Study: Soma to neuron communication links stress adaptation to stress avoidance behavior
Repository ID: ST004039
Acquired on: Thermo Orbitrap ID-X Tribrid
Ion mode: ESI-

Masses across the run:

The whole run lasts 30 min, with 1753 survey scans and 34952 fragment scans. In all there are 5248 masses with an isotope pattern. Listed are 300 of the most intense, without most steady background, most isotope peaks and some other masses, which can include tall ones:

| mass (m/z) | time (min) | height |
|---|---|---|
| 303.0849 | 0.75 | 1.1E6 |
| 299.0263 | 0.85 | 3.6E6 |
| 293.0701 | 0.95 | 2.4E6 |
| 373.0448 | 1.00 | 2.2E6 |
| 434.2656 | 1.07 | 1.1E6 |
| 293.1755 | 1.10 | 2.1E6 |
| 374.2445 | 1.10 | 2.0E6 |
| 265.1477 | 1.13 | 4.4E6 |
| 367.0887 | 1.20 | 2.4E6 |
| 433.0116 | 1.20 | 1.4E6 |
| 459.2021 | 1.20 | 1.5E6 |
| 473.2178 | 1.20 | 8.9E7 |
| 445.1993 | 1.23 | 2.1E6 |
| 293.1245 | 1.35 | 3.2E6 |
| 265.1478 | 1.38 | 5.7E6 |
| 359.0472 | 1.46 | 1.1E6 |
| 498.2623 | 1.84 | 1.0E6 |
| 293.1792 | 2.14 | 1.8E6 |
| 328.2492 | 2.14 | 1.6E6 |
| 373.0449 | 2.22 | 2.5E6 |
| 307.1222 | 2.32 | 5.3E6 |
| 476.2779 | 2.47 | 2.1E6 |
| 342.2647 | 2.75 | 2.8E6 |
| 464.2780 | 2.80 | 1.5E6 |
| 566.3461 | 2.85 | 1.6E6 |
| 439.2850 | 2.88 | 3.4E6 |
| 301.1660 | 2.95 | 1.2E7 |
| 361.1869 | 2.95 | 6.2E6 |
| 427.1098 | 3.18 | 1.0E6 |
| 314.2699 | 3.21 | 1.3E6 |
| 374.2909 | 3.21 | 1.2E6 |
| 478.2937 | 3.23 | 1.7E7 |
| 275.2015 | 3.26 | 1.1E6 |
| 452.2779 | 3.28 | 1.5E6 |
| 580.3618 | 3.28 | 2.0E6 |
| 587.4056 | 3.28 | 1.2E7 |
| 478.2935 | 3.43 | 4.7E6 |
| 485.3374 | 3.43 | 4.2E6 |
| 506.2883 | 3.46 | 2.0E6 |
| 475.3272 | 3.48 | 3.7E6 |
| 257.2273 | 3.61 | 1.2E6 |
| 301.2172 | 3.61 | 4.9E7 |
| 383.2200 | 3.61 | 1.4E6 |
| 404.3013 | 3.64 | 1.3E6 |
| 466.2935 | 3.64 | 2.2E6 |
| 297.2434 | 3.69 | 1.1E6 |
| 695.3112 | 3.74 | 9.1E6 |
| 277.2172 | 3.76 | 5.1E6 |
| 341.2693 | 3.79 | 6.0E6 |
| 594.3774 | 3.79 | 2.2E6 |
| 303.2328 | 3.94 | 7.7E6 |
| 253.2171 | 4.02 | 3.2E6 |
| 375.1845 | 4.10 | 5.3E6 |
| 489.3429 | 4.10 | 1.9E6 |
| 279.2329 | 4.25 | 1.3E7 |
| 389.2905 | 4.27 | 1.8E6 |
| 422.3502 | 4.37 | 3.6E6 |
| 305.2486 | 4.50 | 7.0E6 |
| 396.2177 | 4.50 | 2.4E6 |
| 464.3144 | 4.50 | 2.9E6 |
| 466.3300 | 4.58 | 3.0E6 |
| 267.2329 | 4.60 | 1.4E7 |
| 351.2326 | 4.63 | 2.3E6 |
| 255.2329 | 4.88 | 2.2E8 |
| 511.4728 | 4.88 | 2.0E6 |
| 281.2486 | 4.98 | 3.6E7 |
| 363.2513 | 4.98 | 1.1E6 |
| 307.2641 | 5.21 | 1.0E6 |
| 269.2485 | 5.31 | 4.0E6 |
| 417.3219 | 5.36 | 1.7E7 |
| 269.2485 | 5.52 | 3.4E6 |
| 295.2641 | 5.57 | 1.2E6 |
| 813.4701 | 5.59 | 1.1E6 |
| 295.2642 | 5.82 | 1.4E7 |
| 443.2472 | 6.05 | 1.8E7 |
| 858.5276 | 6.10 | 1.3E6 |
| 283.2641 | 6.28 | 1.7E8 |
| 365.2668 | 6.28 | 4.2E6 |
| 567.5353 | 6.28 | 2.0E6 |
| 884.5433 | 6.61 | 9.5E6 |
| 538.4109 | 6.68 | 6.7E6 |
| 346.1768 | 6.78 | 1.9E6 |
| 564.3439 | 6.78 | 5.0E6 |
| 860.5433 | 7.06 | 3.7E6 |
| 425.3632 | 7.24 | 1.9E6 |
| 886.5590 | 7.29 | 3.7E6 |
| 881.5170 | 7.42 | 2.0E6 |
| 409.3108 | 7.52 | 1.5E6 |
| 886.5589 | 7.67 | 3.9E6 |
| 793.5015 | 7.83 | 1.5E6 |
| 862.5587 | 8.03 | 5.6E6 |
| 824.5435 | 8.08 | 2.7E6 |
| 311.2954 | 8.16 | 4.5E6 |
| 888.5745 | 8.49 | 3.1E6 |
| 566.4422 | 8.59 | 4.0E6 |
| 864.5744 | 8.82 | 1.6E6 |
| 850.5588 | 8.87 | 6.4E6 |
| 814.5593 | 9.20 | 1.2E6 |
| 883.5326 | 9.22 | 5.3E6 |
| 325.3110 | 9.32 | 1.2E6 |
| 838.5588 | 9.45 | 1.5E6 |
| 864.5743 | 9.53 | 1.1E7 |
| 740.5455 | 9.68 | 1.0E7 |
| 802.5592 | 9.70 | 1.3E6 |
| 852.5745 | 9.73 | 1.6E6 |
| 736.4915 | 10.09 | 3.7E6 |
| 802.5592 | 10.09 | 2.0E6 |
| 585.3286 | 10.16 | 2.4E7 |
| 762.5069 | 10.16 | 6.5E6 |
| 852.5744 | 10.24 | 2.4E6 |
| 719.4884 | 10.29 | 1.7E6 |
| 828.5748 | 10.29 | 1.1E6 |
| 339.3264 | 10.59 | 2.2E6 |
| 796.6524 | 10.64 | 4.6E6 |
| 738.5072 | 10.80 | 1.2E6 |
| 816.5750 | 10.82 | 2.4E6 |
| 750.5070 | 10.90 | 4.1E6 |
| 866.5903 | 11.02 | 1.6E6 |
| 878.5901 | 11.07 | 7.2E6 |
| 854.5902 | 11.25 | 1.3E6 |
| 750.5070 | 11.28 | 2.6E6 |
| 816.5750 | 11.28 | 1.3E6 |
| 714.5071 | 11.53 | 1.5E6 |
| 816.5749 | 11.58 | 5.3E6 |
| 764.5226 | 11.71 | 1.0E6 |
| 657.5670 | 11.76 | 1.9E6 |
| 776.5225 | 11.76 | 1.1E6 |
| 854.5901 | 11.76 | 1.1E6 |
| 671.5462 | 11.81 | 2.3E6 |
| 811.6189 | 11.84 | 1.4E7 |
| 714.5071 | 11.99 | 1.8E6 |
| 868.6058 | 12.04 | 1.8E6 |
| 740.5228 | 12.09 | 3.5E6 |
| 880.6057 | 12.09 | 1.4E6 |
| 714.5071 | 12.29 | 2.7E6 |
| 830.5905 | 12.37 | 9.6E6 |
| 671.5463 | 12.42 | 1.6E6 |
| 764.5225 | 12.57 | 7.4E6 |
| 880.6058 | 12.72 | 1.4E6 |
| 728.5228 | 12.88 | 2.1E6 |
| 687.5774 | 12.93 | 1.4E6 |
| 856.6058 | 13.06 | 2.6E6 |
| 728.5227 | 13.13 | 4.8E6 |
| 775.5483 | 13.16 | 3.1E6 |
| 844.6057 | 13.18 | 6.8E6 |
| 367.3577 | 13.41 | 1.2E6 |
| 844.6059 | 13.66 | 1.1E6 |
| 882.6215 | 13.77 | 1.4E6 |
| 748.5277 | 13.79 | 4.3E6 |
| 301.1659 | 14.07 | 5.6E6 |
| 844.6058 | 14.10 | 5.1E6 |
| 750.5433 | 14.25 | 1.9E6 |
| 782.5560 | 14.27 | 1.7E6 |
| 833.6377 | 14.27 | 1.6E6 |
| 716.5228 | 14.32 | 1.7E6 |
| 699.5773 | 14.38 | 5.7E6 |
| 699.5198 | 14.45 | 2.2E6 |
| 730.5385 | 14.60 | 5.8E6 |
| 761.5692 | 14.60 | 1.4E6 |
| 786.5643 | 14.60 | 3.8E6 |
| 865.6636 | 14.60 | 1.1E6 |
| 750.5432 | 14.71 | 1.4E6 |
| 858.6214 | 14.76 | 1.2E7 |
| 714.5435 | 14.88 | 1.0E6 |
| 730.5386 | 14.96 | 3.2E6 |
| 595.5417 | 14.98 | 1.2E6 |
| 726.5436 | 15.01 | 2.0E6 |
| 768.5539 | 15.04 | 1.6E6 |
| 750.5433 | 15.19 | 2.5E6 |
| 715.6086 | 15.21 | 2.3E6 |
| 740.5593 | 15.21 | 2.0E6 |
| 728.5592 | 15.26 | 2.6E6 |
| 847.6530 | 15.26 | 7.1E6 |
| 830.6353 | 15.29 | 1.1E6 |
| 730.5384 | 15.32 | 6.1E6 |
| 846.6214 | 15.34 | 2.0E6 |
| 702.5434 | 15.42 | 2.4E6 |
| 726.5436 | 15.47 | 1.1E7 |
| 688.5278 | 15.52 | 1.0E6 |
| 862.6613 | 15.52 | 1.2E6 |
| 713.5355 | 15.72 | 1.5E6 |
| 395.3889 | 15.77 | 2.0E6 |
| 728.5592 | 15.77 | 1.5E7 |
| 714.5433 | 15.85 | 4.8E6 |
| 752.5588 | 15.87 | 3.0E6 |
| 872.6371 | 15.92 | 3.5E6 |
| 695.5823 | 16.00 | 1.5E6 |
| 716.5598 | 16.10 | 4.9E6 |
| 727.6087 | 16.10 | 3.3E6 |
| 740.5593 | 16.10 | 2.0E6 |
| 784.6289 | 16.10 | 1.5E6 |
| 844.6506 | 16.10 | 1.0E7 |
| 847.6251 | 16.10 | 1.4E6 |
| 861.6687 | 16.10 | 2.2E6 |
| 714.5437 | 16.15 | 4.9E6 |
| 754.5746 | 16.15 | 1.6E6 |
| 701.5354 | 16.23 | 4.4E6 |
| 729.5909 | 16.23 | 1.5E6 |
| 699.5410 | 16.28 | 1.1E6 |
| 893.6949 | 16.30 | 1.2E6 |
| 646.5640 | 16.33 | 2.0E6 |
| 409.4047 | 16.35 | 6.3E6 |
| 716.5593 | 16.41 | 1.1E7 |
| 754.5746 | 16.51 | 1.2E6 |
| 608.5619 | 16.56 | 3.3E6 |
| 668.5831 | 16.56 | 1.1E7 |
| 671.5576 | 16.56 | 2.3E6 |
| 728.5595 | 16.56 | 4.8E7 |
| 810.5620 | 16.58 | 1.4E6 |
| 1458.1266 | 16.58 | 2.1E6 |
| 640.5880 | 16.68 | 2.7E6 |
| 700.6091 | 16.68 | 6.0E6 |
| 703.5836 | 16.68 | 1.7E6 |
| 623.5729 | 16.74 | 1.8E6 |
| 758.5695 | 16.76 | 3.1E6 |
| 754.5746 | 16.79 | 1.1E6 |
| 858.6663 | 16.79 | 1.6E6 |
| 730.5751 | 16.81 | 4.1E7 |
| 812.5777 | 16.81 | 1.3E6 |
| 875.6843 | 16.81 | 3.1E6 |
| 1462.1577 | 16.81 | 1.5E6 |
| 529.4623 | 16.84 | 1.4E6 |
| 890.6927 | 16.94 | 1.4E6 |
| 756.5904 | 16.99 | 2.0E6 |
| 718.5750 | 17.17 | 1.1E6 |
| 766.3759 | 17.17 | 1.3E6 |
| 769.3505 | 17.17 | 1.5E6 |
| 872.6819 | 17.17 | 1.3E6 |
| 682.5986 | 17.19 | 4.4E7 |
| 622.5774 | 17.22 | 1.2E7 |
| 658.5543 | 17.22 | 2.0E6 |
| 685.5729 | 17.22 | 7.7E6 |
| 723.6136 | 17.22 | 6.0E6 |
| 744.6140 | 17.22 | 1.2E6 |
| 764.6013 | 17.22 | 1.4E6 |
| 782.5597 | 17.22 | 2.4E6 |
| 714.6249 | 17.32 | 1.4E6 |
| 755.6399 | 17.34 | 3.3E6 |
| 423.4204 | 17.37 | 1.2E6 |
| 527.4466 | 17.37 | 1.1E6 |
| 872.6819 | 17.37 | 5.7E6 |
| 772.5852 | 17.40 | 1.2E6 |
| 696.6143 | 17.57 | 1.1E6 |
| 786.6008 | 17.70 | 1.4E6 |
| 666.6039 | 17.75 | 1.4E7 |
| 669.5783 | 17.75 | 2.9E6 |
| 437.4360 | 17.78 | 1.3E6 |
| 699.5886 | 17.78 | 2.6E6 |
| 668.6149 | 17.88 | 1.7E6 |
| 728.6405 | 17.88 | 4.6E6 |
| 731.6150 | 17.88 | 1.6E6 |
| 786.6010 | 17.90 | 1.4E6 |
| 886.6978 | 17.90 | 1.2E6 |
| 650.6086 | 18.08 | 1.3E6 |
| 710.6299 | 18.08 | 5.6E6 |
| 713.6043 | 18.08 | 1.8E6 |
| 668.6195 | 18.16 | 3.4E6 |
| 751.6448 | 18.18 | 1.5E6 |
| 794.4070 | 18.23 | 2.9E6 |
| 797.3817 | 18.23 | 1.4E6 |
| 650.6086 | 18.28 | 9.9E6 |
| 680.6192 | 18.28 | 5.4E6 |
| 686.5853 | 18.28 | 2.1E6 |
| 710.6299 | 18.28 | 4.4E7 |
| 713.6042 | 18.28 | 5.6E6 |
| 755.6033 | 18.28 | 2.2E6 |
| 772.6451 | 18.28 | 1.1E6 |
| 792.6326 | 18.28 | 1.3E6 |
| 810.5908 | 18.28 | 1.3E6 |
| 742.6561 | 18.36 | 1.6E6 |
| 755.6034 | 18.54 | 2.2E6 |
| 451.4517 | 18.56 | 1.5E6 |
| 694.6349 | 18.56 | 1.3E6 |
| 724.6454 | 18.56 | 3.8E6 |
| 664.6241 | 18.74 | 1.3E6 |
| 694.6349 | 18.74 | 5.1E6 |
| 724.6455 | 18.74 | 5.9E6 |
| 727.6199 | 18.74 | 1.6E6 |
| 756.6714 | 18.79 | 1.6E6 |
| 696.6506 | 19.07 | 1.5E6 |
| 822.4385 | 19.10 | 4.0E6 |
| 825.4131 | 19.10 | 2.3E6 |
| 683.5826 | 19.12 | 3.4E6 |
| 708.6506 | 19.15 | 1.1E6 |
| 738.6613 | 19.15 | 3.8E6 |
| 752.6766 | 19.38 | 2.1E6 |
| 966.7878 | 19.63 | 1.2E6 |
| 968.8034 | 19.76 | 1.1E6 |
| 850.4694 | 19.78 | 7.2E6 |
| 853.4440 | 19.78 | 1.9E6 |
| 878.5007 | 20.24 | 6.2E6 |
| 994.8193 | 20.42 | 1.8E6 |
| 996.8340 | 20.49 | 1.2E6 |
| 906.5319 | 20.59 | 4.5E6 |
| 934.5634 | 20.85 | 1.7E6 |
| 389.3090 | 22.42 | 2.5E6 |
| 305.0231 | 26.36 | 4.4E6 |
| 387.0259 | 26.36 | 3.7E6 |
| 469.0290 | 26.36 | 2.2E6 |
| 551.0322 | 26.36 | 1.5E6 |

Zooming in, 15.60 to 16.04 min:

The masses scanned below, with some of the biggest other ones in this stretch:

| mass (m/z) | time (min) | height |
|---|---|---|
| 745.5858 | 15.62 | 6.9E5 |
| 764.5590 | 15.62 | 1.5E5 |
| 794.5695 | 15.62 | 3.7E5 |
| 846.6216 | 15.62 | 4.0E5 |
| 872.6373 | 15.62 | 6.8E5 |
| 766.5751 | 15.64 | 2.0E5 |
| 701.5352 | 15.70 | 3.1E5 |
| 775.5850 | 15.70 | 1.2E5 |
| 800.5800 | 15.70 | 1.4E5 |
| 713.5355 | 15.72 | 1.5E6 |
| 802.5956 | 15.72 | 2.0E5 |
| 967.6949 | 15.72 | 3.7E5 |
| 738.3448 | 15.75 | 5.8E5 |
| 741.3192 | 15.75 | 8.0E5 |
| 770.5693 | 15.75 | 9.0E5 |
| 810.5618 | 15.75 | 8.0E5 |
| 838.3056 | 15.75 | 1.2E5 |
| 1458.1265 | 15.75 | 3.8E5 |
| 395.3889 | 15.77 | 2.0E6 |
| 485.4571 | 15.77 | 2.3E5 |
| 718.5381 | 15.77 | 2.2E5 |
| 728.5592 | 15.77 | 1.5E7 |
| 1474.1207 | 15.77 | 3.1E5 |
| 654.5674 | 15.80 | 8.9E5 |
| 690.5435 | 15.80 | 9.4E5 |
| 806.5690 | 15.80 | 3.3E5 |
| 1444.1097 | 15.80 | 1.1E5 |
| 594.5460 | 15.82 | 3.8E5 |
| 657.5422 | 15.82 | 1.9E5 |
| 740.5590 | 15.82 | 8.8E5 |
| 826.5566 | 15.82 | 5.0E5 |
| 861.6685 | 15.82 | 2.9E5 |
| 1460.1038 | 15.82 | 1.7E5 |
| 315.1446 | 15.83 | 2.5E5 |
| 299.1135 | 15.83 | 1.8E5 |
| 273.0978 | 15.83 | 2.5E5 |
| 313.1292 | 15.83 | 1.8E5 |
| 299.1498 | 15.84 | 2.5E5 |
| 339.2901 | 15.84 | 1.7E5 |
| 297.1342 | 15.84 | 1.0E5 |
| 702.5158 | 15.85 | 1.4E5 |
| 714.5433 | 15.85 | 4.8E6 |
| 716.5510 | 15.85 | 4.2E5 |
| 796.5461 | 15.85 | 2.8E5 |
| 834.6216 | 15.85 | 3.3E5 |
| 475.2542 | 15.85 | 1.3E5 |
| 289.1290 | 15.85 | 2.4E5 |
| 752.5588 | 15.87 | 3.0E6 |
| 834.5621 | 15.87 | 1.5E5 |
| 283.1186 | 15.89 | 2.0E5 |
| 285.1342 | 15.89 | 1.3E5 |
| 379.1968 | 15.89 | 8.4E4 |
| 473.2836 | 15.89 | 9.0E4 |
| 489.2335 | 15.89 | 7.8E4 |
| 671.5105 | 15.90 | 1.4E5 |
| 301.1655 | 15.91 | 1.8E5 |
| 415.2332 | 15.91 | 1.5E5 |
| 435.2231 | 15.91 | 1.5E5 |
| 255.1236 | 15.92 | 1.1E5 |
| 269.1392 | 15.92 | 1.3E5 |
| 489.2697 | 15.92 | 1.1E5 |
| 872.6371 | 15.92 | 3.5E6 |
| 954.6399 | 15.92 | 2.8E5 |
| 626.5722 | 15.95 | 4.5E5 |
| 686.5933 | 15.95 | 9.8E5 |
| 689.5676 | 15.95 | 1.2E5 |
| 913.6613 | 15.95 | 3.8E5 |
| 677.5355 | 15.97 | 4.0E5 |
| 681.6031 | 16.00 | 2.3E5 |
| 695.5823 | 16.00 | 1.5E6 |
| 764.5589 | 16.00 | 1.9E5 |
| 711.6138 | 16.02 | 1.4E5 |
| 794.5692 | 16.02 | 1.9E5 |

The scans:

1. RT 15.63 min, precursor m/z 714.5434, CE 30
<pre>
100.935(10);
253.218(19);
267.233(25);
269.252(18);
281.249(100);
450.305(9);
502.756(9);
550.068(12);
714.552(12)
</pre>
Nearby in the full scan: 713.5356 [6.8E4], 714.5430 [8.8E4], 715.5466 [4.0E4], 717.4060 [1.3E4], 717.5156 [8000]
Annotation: C40H77NO7P-; most likely C40H78NO7P as [M-H]-. No structure assigned. Estimated probability 0.96.

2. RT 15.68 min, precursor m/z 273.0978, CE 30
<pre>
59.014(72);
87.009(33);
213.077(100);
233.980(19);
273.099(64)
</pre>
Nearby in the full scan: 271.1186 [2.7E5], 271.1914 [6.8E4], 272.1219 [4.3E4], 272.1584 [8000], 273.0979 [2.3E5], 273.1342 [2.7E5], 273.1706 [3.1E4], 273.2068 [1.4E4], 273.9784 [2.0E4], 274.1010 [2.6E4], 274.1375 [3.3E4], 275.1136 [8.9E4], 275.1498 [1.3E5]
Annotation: Composition C12H17O7-; not identified further. Estimated probability 0.99.

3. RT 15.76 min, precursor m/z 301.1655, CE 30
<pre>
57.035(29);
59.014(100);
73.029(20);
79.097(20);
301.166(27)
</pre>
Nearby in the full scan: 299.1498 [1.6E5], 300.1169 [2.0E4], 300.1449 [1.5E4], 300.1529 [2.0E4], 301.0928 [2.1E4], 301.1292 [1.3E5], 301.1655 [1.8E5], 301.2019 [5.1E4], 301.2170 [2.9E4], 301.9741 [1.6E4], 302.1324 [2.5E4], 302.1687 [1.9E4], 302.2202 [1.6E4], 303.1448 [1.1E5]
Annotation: Composition C15H25O6-; not identified further. Estimated probability 0.96.

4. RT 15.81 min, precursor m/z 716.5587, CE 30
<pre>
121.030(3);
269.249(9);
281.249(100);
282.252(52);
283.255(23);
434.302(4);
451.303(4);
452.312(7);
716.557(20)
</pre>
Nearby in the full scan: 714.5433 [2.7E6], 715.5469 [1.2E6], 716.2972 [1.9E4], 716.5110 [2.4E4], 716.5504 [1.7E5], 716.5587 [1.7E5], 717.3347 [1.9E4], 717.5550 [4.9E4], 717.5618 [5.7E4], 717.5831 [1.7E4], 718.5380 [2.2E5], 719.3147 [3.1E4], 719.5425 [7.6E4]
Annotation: C40H79NO7P-; most likely C40H80NO7P as [M-H]-. No structure assigned. Estimated probability 0.98.

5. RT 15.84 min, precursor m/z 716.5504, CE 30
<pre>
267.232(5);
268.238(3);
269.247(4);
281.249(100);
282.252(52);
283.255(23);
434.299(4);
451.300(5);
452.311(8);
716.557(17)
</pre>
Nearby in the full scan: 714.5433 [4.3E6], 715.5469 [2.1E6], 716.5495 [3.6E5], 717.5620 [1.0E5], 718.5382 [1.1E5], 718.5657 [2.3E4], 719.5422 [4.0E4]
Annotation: Ion formula probably C40H77NO7P-.

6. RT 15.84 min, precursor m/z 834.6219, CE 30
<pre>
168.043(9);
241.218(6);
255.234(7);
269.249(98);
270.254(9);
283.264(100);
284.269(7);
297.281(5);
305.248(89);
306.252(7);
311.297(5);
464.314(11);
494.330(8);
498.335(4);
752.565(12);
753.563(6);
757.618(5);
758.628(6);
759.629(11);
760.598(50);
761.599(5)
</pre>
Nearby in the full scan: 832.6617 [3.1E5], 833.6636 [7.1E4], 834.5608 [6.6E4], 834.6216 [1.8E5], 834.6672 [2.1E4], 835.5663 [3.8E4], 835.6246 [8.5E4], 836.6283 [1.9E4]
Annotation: Lipid PC 35:0 (C43H86NO8P, [M+CH3COO]-); chains and positions are not fixed. Estimated probability 0.95.

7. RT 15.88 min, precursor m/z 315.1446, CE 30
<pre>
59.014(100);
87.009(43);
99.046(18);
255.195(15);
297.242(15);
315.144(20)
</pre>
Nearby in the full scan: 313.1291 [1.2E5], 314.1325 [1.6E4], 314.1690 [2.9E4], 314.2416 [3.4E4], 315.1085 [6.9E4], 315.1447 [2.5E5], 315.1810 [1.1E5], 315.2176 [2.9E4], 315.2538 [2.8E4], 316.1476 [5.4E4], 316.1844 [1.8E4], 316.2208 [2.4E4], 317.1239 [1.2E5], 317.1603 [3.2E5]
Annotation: Ion formula probably C15H23O7-. Estimated probability 0.57.

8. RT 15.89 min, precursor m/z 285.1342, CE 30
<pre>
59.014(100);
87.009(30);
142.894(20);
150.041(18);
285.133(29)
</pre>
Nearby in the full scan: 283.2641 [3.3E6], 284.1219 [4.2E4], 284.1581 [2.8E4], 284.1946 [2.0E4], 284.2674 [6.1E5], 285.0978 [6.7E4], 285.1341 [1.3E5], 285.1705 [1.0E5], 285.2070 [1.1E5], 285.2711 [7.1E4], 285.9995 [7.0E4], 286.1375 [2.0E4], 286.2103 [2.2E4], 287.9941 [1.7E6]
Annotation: C14H21O6-; most likely C14H22O6 as [M-H]-. No structure assigned. Estimated probability 0.72. The spectrum may be mixed.

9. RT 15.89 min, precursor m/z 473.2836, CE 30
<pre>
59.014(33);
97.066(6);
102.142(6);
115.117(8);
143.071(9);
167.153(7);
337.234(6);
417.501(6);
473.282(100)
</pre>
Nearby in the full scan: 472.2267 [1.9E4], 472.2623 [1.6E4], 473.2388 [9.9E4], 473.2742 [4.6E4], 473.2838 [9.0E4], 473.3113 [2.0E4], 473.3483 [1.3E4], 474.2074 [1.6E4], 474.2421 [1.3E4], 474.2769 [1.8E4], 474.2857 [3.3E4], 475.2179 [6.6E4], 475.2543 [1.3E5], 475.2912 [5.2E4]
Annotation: Not annotated. The spectrum may be mixed.

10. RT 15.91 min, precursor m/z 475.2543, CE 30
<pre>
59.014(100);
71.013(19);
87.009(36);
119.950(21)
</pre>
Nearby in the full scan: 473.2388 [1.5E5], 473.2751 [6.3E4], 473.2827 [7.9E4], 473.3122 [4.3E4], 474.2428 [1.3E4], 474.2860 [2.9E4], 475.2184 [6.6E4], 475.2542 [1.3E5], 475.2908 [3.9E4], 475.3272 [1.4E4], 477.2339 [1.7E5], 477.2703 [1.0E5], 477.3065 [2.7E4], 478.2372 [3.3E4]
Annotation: Ion formula probably C23H39O10-. Estimated probability 0.54.

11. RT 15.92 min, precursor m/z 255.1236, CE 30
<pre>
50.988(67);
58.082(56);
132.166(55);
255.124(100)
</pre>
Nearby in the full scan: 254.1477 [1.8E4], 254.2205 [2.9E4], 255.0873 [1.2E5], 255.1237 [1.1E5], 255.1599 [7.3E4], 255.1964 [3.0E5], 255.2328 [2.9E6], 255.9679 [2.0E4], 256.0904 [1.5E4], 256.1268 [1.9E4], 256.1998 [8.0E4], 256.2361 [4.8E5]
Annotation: Ion formula probably C13H19O5-. A better scan would help confirm this. The spectrum may be mixed.

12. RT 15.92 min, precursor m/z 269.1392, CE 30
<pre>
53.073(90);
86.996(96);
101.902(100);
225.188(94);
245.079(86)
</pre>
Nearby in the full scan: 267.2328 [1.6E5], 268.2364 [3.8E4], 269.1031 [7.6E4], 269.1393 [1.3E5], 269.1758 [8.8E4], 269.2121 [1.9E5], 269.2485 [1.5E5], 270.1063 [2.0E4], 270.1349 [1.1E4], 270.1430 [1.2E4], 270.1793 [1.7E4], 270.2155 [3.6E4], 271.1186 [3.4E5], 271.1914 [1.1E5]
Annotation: Ion formula probably C14H21O5-. A better scan would help confirm this. The spectrum may be mixed.

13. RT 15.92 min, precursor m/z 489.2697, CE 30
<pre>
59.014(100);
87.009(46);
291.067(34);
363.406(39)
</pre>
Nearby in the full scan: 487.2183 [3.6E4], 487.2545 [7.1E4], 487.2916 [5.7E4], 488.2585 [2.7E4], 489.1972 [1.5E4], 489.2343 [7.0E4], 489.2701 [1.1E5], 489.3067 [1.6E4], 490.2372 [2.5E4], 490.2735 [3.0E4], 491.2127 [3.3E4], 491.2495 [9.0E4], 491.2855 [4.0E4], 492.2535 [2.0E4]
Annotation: Ion formula probably C24H41O10-. A better scan would help confirm this. Estimated probability 0.85.

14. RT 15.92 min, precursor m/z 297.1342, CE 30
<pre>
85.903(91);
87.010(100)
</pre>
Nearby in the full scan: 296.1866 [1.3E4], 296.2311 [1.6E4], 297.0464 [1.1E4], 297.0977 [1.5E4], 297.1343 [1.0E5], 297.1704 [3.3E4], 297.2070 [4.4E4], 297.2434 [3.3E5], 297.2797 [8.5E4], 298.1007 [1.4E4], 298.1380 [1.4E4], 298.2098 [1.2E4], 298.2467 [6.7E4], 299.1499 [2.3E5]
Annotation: Ion formula probably C15H21O6-. Another ion of the same compound would help confirm this. Estimated probability 0.61. The spectrum may be mixed.

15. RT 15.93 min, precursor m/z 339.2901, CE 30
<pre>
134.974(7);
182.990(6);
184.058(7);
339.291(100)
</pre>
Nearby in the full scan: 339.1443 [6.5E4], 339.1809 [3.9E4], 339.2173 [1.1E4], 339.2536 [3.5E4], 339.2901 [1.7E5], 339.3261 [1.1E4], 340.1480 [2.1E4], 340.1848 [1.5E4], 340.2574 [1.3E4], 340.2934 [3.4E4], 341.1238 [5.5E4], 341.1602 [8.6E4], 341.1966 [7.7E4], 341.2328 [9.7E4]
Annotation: Ion formula probably C21H39O3-.

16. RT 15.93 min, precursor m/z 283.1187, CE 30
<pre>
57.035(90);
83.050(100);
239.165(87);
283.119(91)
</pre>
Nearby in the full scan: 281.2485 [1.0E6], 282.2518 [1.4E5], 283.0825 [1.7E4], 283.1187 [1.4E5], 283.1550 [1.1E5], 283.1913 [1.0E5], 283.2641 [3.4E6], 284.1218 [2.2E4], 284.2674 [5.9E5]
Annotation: Composition C14H19O6-; not identified further. A better scan would help confirm this. Estimated probability 0.96. The spectrum may be mixed.

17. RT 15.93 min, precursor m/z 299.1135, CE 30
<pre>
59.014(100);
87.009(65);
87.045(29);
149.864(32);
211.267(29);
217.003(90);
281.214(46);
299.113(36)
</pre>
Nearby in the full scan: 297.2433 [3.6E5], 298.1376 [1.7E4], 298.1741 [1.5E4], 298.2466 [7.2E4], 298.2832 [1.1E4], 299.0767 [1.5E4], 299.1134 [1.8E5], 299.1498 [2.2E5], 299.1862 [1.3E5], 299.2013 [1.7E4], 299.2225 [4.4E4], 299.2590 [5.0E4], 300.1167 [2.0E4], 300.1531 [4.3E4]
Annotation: Ion formula probably C14H19O7-. A better scan would help confirm this. The spectrum may be mixed.

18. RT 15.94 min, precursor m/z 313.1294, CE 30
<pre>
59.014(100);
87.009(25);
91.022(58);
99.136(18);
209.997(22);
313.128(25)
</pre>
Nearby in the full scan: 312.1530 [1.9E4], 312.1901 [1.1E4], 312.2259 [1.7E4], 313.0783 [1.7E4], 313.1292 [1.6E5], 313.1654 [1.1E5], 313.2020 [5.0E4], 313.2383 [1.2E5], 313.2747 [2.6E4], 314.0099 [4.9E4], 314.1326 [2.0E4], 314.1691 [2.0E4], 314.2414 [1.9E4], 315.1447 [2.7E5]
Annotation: Ion formula probably C15H21O7-. Another ion of the same compound would help confirm this. Estimated probability 0.80. The spectrum may be mixed.

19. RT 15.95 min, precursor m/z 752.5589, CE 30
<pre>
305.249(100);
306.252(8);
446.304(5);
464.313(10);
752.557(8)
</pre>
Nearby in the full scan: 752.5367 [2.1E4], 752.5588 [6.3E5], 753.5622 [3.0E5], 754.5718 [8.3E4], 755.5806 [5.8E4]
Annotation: C43H79NO7P-; most likely C43H80NO7P as [M-H]-. No structure assigned. Estimated probability 0.99. Class: Glycerophospholipids.

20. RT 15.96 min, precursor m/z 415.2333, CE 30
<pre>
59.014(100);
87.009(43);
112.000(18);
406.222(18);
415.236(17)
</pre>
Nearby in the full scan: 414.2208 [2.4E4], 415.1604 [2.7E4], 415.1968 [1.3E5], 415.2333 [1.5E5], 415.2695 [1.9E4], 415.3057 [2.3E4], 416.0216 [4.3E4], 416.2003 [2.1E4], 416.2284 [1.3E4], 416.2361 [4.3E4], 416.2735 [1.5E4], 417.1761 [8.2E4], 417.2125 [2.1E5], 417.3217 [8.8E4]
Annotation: C21H35O8-; most likely C20H34O6 as [M+HCOO]-. No structure assigned. Estimated probability 0.72. The spectrum may be mixed.
Structure candidates for C20H34O6 [M+HCOO]-, most likely first: 0.30 Platenolide II, CCC1CC(C)C(O)C=CC=CCC(C)OC(=O)CC(O)C(OC)C1O; 0.70 other

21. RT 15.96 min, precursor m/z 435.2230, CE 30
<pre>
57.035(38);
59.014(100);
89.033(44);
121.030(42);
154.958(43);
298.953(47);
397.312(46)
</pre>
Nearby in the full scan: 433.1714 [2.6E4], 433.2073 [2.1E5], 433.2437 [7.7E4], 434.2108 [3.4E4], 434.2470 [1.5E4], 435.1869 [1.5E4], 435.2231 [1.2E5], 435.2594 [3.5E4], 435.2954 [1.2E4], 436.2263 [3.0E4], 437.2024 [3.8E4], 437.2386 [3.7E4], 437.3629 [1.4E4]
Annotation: Ion formula probably C20H35O10-. A better scan would help confirm this. Some main peaks are unassigned, so the spectrum may be mixed.

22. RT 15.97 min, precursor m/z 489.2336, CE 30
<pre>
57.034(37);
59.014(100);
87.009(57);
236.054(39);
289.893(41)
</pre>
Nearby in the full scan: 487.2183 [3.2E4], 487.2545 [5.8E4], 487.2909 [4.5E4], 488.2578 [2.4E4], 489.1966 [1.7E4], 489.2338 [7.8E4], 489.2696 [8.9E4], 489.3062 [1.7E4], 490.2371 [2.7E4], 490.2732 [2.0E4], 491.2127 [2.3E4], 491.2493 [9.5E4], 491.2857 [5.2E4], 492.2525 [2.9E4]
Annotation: Ion formula probably C23H37O11-. Estimated probability 0.74. The spectrum may be mixed.

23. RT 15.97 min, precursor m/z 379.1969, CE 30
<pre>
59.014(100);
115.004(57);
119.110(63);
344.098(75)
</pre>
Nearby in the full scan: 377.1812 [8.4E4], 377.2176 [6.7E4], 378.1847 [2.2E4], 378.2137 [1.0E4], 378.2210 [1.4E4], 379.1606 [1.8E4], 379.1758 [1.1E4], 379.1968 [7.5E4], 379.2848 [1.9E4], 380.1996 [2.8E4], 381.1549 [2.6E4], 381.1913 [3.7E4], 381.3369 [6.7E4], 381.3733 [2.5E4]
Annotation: Ion formula probably C17H31O9-. A better scan would help confirm this. Estimated probability 0.82.

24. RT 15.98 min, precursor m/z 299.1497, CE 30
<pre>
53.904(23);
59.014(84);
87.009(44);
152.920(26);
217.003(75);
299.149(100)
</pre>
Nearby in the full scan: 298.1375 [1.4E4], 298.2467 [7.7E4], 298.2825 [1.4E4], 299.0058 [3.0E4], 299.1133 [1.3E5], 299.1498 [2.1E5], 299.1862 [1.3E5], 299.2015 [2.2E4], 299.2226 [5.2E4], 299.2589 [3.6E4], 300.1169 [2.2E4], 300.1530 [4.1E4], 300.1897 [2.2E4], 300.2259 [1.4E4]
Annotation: Composition C15H23O6-; not identified further. A better scan would help confirm this. Estimated probability 0.95. The spectrum may be mixed.

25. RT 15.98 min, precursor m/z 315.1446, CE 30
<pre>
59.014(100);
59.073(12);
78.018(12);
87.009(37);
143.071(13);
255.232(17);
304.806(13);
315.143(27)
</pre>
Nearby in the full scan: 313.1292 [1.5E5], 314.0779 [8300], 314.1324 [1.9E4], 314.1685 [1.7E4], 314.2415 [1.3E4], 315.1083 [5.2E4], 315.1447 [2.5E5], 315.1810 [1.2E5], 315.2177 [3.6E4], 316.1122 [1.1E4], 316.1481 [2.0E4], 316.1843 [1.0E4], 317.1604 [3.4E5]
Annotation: Composition C15H23O7-; not identified further. A better scan would help confirm this. Estimated probability 0.93.

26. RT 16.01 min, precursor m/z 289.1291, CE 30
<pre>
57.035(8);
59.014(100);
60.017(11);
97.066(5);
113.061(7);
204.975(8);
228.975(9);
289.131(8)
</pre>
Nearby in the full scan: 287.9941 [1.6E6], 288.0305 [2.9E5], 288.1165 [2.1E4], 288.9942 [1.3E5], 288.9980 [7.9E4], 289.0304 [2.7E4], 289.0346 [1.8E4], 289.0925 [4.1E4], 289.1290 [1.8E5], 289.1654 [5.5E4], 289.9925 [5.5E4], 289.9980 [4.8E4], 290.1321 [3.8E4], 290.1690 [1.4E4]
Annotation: Ion formula probably C13H21O7-. Estimated probability 0.80. The spectrum may be mixed.

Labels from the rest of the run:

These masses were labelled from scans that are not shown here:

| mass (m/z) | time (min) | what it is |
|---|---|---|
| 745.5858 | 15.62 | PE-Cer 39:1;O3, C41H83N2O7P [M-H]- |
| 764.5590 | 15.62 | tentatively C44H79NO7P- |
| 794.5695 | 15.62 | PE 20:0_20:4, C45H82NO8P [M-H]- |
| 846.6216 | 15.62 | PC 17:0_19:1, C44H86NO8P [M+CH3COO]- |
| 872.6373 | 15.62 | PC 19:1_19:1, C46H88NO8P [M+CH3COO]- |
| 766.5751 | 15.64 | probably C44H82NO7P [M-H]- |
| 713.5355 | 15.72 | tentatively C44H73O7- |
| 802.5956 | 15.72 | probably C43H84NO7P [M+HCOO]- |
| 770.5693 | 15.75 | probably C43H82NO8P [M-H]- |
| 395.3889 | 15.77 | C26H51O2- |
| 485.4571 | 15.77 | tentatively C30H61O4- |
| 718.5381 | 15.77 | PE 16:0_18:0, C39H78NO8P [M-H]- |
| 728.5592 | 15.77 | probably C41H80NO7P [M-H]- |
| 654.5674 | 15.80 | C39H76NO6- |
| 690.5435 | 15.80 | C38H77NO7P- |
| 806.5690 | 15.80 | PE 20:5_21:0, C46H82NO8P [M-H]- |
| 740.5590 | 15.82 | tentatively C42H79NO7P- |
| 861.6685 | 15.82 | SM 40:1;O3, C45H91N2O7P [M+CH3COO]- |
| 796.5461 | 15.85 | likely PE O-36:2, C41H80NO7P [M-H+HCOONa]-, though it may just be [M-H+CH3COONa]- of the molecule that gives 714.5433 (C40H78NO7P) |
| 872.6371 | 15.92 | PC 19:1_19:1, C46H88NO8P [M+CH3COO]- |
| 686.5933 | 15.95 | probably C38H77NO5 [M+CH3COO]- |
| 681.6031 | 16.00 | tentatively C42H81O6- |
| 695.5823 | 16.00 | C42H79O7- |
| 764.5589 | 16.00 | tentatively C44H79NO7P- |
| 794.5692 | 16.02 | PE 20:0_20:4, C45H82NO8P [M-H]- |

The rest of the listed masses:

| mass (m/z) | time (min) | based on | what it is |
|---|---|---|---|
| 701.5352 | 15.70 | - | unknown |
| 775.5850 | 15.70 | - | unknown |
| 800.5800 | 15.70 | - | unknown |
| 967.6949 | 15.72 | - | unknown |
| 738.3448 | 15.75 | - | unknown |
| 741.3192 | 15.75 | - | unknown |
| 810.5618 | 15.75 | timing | probably [M-H+CH3COONa]- of the molecule that gives 728.5592 (C41H80NO7P) |
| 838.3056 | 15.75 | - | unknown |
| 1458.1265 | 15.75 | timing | probably [2M-H]- of the molecule that gives 728.5592 (C41H80NO7P) |
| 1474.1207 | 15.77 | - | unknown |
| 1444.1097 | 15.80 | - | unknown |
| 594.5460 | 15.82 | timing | probably [M-H]- of the molecule that gives 654.5674 (C37H73NO4) |
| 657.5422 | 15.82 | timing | probably [M+NO3]- of the molecule that gives 654.5674 (C37H73NO4) |
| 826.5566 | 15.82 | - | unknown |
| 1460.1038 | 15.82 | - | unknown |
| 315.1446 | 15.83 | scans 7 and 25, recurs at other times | tentatively C15H23O7- (perhaps background, or a peak's tail) |
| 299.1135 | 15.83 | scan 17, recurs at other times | tentatively C14H19O7- (the spectrum may be mixed) (perhaps background, or a peak's tail) |
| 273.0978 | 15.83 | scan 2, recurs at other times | C12H17O7- (perhaps background, or a peak's tail) |
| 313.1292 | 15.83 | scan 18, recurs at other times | tentatively C15H21O7- (the spectrum may be mixed) (perhaps background, or a peak's tail) |
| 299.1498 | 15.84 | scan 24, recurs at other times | probably C15H23O6- (the spectrum may be mixed) (perhaps background, or a peak's tail) |
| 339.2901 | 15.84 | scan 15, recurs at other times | tentatively C21H39O3- (perhaps background, or a peak's tail) |
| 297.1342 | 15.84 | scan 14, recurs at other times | tentatively C15H21O6- (the spectrum may be mixed) (perhaps background, or a peak's tail) |
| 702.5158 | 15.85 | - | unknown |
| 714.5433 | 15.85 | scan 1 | probably C40H78NO7P [M-H]- |
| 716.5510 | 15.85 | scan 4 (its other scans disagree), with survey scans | probably an isotope peak of 714.5433, and not the ion that its scan alone suggests |
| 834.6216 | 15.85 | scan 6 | PC 35:0, C43H86NO8P [M+CH3COO]- |
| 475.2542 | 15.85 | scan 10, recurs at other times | tentatively C23H39O10- (perhaps background, or a peak's tail) |
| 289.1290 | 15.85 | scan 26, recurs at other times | tentatively C13H21O7- (the spectrum may be mixed) (perhaps background, or a peak's tail) |
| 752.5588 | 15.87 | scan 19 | probably C43H80NO7P [M-H]- |
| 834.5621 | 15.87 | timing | probably [M-H+CH3COONa]- of the molecule that gives 752.5588 (C43H80NO7P) |
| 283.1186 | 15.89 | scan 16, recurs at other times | probably C14H19O6- (the spectrum may be mixed) (perhaps background, or a peak's tail) |
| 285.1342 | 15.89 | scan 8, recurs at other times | probably C14H22O6 [M-H]- (the spectrum may be mixed) (perhaps background, or a peak's tail) |
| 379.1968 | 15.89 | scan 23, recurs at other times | tentatively C17H31O9- (perhaps background, or a peak's tail) |
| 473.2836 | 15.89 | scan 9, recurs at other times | unknown (perhaps background, or a peak's tail) |
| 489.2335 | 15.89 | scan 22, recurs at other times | tentatively C23H37O11- (the spectrum may be mixed) (perhaps background, or a peak's tail) |
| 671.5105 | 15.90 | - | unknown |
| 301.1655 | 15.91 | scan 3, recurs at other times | C15H25O6- (perhaps background, or a peak's tail) |
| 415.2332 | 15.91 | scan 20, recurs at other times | probably C20H34O6 [M+HCOO]- (the spectrum may be mixed) (perhaps background, or a peak's tail) |
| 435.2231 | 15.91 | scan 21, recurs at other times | tentatively C20H35O10- (the spectrum may be mixed) (perhaps background, or a peak's tail) |
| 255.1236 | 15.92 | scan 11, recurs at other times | tentatively C13H19O5- (the spectrum may be mixed) (perhaps background, or a peak's tail) |
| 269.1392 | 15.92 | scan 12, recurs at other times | tentatively C14H21O5- (the spectrum may be mixed) (perhaps background, or a peak's tail) |
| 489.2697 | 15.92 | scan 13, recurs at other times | tentatively C24H41O10- (perhaps background, or a peak's tail) |
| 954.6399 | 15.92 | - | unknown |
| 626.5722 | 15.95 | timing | probably [M-H]- of the molecule that gives 686.5933 (C38H77NO5) |
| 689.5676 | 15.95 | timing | probably [M+NO3]- of the molecule that gives 686.5933 (C38H77NO5) |
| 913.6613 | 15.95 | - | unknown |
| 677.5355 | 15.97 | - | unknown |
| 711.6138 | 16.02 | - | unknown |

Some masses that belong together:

- At 15.77 min, 3 masses probably come from one molecule, C41H80NO7P: 728.5592 [M-H]-, 810.5618 [M-H+CH3COONa]- and 1458.1265 [2M-H]-.
- At 15.80 min, 3 masses probably come from one molecule, C37H73NO4: 654.5674 [M+CH3COO]-, 594.5460 [M-H]- and 657.5422 [M+NO3]-.
- At 15.87 min, 2 masses probably come from one molecule, C43H80NO7P: 752.5588 [M-H]- and 834.5621 [M-H+CH3COONa]-.
- At 15.95 min, 3 masses probably come from one molecule, C38H77NO5: 686.5933 [M+CH3COO]-, 626.5722 [M-H]- and 689.5676 [M+NO3]-.